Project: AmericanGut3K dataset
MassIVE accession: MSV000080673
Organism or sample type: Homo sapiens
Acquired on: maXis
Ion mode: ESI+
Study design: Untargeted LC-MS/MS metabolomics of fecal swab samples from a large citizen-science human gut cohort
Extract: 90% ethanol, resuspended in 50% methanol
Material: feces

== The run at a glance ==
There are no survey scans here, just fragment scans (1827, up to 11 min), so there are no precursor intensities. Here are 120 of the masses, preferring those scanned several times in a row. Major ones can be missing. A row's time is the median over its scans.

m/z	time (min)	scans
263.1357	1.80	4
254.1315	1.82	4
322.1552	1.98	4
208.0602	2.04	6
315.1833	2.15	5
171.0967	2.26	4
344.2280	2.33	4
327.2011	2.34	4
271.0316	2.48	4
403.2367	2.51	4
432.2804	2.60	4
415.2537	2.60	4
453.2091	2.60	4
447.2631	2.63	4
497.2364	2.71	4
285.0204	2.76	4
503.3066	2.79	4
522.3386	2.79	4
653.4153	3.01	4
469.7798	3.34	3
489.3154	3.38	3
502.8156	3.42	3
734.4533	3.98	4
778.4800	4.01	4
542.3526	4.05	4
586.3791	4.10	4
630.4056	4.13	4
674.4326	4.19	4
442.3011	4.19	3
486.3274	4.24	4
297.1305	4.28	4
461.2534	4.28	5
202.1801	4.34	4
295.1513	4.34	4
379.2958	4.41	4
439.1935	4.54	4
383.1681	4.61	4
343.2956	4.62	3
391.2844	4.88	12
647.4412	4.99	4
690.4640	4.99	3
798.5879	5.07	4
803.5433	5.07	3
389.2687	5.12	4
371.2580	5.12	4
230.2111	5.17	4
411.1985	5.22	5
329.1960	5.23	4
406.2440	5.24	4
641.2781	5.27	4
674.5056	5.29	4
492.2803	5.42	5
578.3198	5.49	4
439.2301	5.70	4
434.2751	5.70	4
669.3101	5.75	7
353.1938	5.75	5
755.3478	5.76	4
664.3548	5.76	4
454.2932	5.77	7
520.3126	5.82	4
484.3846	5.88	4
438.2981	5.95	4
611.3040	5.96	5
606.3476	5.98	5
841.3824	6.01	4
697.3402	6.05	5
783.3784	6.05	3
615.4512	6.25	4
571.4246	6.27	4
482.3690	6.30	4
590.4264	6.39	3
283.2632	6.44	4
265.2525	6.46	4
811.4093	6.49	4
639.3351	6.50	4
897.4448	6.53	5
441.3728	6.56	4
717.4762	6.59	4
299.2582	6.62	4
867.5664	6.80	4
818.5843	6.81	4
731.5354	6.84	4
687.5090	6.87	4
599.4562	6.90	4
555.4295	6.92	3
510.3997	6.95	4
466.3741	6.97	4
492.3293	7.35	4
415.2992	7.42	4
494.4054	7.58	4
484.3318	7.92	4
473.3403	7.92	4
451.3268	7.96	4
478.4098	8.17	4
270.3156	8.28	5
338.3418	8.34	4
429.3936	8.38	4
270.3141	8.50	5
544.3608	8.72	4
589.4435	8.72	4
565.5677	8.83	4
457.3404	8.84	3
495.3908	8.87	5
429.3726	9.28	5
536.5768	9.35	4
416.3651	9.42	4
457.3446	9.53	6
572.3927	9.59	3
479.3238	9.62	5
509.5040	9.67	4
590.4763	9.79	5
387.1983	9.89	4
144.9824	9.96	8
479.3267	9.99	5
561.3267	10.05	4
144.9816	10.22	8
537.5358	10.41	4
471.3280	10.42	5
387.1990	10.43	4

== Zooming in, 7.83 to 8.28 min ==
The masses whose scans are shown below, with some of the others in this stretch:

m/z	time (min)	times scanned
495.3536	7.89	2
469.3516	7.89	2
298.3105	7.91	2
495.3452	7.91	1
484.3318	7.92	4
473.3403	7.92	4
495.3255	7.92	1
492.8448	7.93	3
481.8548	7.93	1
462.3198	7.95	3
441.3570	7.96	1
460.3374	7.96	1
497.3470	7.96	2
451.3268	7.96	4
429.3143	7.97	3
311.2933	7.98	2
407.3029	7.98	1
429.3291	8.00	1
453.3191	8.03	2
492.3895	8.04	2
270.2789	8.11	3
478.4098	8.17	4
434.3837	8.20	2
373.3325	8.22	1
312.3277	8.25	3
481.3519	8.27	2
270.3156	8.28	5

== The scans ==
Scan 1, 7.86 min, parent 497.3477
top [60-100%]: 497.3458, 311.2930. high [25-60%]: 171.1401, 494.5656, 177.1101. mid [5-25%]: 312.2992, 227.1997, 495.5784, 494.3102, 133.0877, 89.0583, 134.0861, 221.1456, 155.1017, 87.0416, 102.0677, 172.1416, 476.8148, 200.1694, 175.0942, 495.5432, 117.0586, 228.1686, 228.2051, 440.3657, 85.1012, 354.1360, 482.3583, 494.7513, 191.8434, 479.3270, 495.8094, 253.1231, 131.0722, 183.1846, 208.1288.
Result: Tentative composition C28H49O7+.

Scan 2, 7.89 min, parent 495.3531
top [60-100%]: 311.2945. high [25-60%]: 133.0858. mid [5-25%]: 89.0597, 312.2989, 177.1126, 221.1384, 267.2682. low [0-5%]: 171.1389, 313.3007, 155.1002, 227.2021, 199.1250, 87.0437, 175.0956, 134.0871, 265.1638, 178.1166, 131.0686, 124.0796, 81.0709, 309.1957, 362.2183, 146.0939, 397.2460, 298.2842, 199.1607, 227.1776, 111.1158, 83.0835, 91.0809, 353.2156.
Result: Tentative composition C24H52N2O6P+. A better scan would help confirm this. Confidence 0.72.
Peaks:
- 267.2682 C18H35O+
- 311.2945 C20H39O2+

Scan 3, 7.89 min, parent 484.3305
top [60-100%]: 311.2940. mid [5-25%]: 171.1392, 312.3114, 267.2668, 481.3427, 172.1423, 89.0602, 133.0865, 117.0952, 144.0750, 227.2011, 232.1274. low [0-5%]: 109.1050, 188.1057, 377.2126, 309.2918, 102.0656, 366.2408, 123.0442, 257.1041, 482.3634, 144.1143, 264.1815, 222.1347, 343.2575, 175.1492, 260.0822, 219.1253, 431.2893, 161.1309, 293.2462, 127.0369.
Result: Low-mass fragments fit 89.0602 C4H9O2+.

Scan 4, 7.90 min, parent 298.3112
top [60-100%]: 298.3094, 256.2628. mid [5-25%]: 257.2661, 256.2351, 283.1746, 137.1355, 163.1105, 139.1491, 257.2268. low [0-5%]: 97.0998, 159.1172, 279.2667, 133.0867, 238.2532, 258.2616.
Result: Ion C19H40NO+, likely [M+H]+ of C19H39NO; structure open. A better scan would help confirm this. Confidence 0.82.
Peaks:
- 238.2532 C16H32N+
- 256.2628 C16H34NO+
- 298.3094 C19H40NO+ precursor
Candidates for C19H39NO [M+H]+, with the chance of each:
- 11% Hexadecanoic acid propylamide, CCCCCCCCCCCCCCCC(=O)NCCC
- 4% Palmitoylisopropylamide, CCCCCCCCCCCCCCCC(=O)NC(C)C
- 85% not listed

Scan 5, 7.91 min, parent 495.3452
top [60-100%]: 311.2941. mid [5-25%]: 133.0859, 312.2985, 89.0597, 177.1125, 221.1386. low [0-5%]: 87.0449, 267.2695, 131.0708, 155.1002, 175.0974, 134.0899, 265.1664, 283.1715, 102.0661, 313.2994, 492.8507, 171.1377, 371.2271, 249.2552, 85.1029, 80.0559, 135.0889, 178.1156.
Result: Tentative composition C32H47O4+. A better scan would help confirm this. Confidence 0.69.
Peaks:
- 311.2941 C20H39O2+

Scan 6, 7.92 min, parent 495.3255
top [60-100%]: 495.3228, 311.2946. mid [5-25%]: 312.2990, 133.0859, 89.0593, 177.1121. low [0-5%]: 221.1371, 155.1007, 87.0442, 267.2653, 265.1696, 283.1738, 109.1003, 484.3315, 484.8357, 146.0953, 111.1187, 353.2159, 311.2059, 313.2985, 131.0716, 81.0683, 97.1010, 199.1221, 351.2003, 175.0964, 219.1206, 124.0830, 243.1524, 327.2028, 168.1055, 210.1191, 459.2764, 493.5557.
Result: Low-mass fragments fit 89.0593 C4H9O2+. Often a marker: 89.0593 (polyethylene glycol unit); isomers are possible.

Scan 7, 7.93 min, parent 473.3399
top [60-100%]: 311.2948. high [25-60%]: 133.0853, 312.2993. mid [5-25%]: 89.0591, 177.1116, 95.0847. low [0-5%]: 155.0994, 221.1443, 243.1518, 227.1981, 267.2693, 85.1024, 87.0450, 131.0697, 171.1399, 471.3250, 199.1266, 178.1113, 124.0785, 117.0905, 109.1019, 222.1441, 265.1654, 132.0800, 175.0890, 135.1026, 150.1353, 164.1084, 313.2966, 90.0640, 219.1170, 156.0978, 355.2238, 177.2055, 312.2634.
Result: Tentative composition C28H45N2O4+. A better scan would help confirm this. Confidence 0.52.
Peaks:
- 95.0847 C7H11+
- 311.2948 C20H39O2+

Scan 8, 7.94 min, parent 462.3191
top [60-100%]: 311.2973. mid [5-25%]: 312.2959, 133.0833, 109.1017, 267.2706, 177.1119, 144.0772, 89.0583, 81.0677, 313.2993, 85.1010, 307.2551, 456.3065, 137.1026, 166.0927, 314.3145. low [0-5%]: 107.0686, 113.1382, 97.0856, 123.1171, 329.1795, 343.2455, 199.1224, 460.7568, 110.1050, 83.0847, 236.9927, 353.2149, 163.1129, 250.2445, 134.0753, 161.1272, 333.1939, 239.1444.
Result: Tentative composition C27H44NO5+. A better scan would help confirm this.

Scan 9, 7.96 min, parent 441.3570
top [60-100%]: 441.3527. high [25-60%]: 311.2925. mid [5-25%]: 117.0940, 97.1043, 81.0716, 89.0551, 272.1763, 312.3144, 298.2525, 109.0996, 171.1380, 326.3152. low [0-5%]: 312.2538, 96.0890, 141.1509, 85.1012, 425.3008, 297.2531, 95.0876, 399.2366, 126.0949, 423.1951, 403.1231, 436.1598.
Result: Mass differences fit C5H7NO3 to 312.3144. Low-mass fragments fit 171.1380 C10H19O2+, 85.1012 C6H13+.

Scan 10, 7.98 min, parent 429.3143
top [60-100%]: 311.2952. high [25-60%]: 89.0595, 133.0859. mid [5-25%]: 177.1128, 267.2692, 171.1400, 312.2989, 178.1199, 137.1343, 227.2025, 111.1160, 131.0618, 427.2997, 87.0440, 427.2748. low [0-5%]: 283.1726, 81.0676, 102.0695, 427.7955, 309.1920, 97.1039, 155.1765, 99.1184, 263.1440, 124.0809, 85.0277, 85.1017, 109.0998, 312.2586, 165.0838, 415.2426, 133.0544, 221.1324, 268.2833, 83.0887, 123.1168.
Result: Low-mass fragments fit 111.1160 C8H15+, 89.0595 C4H9O2+, 87.0440 C4H7O2+. Often a marker: 89.0595 (polyethylene glycol unit); isomers are possible.

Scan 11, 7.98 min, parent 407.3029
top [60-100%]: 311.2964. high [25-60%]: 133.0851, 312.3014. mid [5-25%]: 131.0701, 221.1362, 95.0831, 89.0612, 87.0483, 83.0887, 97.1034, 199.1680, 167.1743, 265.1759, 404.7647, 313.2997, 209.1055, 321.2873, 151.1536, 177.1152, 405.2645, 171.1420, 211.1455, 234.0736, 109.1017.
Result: Tentative composition C21H43O7+. A better scan would help confirm this.

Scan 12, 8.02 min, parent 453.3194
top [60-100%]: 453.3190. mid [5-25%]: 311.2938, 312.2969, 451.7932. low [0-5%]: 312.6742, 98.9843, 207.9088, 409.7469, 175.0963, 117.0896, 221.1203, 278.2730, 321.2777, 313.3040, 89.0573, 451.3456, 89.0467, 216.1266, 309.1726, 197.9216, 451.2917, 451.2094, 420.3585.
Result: Tentative composition C24H46NaO6+. Another ion of the same compound would help confirm this.

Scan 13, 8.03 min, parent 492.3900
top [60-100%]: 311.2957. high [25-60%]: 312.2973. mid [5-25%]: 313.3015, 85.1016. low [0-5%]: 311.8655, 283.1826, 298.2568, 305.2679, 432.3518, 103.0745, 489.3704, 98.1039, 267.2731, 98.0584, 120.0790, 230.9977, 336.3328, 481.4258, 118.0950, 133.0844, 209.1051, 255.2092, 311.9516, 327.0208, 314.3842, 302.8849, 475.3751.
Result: Tentative composition C26H54NO7+. Another ion of the same compound would help confirm this. Confidence 0.86.
Peaks:
- 85.1016 C6H13+
- 311.2957 C20H39O2+

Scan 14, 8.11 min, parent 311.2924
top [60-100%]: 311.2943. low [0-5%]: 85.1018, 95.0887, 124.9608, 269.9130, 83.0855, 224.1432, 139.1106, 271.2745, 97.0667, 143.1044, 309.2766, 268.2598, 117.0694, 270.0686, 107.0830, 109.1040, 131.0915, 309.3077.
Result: Composition C20H39O2+; not identified further. A better scan would help confirm this.

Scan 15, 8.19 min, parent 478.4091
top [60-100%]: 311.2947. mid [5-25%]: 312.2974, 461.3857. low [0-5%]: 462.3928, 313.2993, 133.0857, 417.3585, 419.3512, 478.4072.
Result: Composition C26H56NO6+; not identified further. Much of the strong signal is not assigned to this ion.

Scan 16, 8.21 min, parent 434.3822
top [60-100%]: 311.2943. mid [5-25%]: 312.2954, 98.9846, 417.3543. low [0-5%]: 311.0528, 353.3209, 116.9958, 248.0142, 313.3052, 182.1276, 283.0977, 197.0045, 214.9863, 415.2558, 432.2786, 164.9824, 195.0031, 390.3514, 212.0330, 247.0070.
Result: Composition C24H52NO5+; not identified further. Much of the strong signal is not assigned to this ion.

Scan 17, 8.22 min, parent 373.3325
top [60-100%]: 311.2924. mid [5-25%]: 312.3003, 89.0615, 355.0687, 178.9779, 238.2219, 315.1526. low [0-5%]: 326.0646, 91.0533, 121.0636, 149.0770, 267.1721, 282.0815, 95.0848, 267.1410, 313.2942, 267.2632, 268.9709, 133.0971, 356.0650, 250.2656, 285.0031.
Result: Composition C22H45O4+; not identified further. A better scan would help confirm this. Confidence 0.92.
Peaks:
- 91.0533 C7H7+
- 121.0636 C8H9O+
- 311.2924 C20H39O2+
Candidates for C22H44O4 [M+H]+, with the chance of each:
- 35% 2-(2-hydroxyethoxy)ethyl octadecanoate, CCCCCCCCCCCCCCCCCC(=O)OCCOCCO
- 17% 2-(2-hydroxyethoxy)ethyl 16-methylheptadecanoate, CC(C)CCCCCCCCCCCCCCC(=O)OCCOCCO
- 5% 2-(2-hydroxyethoxy)ethyl 2-octyldecanoate, CCCCCCCCC(CCCCCCCC)C(=O)OCCOCCO
- 43% not listed

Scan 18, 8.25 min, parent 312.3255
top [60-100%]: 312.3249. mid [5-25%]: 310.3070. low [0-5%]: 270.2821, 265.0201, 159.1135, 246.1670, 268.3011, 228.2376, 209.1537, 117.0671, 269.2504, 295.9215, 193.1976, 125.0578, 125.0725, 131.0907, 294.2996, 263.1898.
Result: Tentative composition C20H42NO+.

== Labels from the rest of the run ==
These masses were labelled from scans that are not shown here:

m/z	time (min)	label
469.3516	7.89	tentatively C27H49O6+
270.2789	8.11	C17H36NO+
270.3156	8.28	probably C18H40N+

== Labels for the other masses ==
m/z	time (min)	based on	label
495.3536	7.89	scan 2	tentatively C24H52N2O6P+
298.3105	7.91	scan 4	probably C19H39NO [M+H]+
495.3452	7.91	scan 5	tentatively C32H47O4+
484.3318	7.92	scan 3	no label
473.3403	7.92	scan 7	tentatively C28H45N2O4+
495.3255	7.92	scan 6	no label
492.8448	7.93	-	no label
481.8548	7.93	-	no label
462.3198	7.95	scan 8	tentatively C27H44NO5+
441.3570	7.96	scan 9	no label
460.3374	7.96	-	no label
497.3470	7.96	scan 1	tentatively C28H49O7+
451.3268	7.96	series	probably an ethoxylated polymer, in a series with steps of C2H4O
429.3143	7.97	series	probably an ethoxylated polymer, in a series with steps of C2H4O
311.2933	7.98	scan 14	probably C20H39O2+
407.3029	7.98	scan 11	tentatively C21H43O7+, in a PEG-type series, so probably a contaminant
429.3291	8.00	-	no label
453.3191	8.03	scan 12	tentatively C24H46NaO6+
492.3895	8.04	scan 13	tentatively C26H54NO7+
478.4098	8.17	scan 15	probably C26H56NO6+ (the spectrum may be mixed)
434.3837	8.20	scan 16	probably C24H52NO5+ (the spectrum may be mixed)
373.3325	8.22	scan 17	probably C22H45O4+
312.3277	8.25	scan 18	tentatively C20H42NO+
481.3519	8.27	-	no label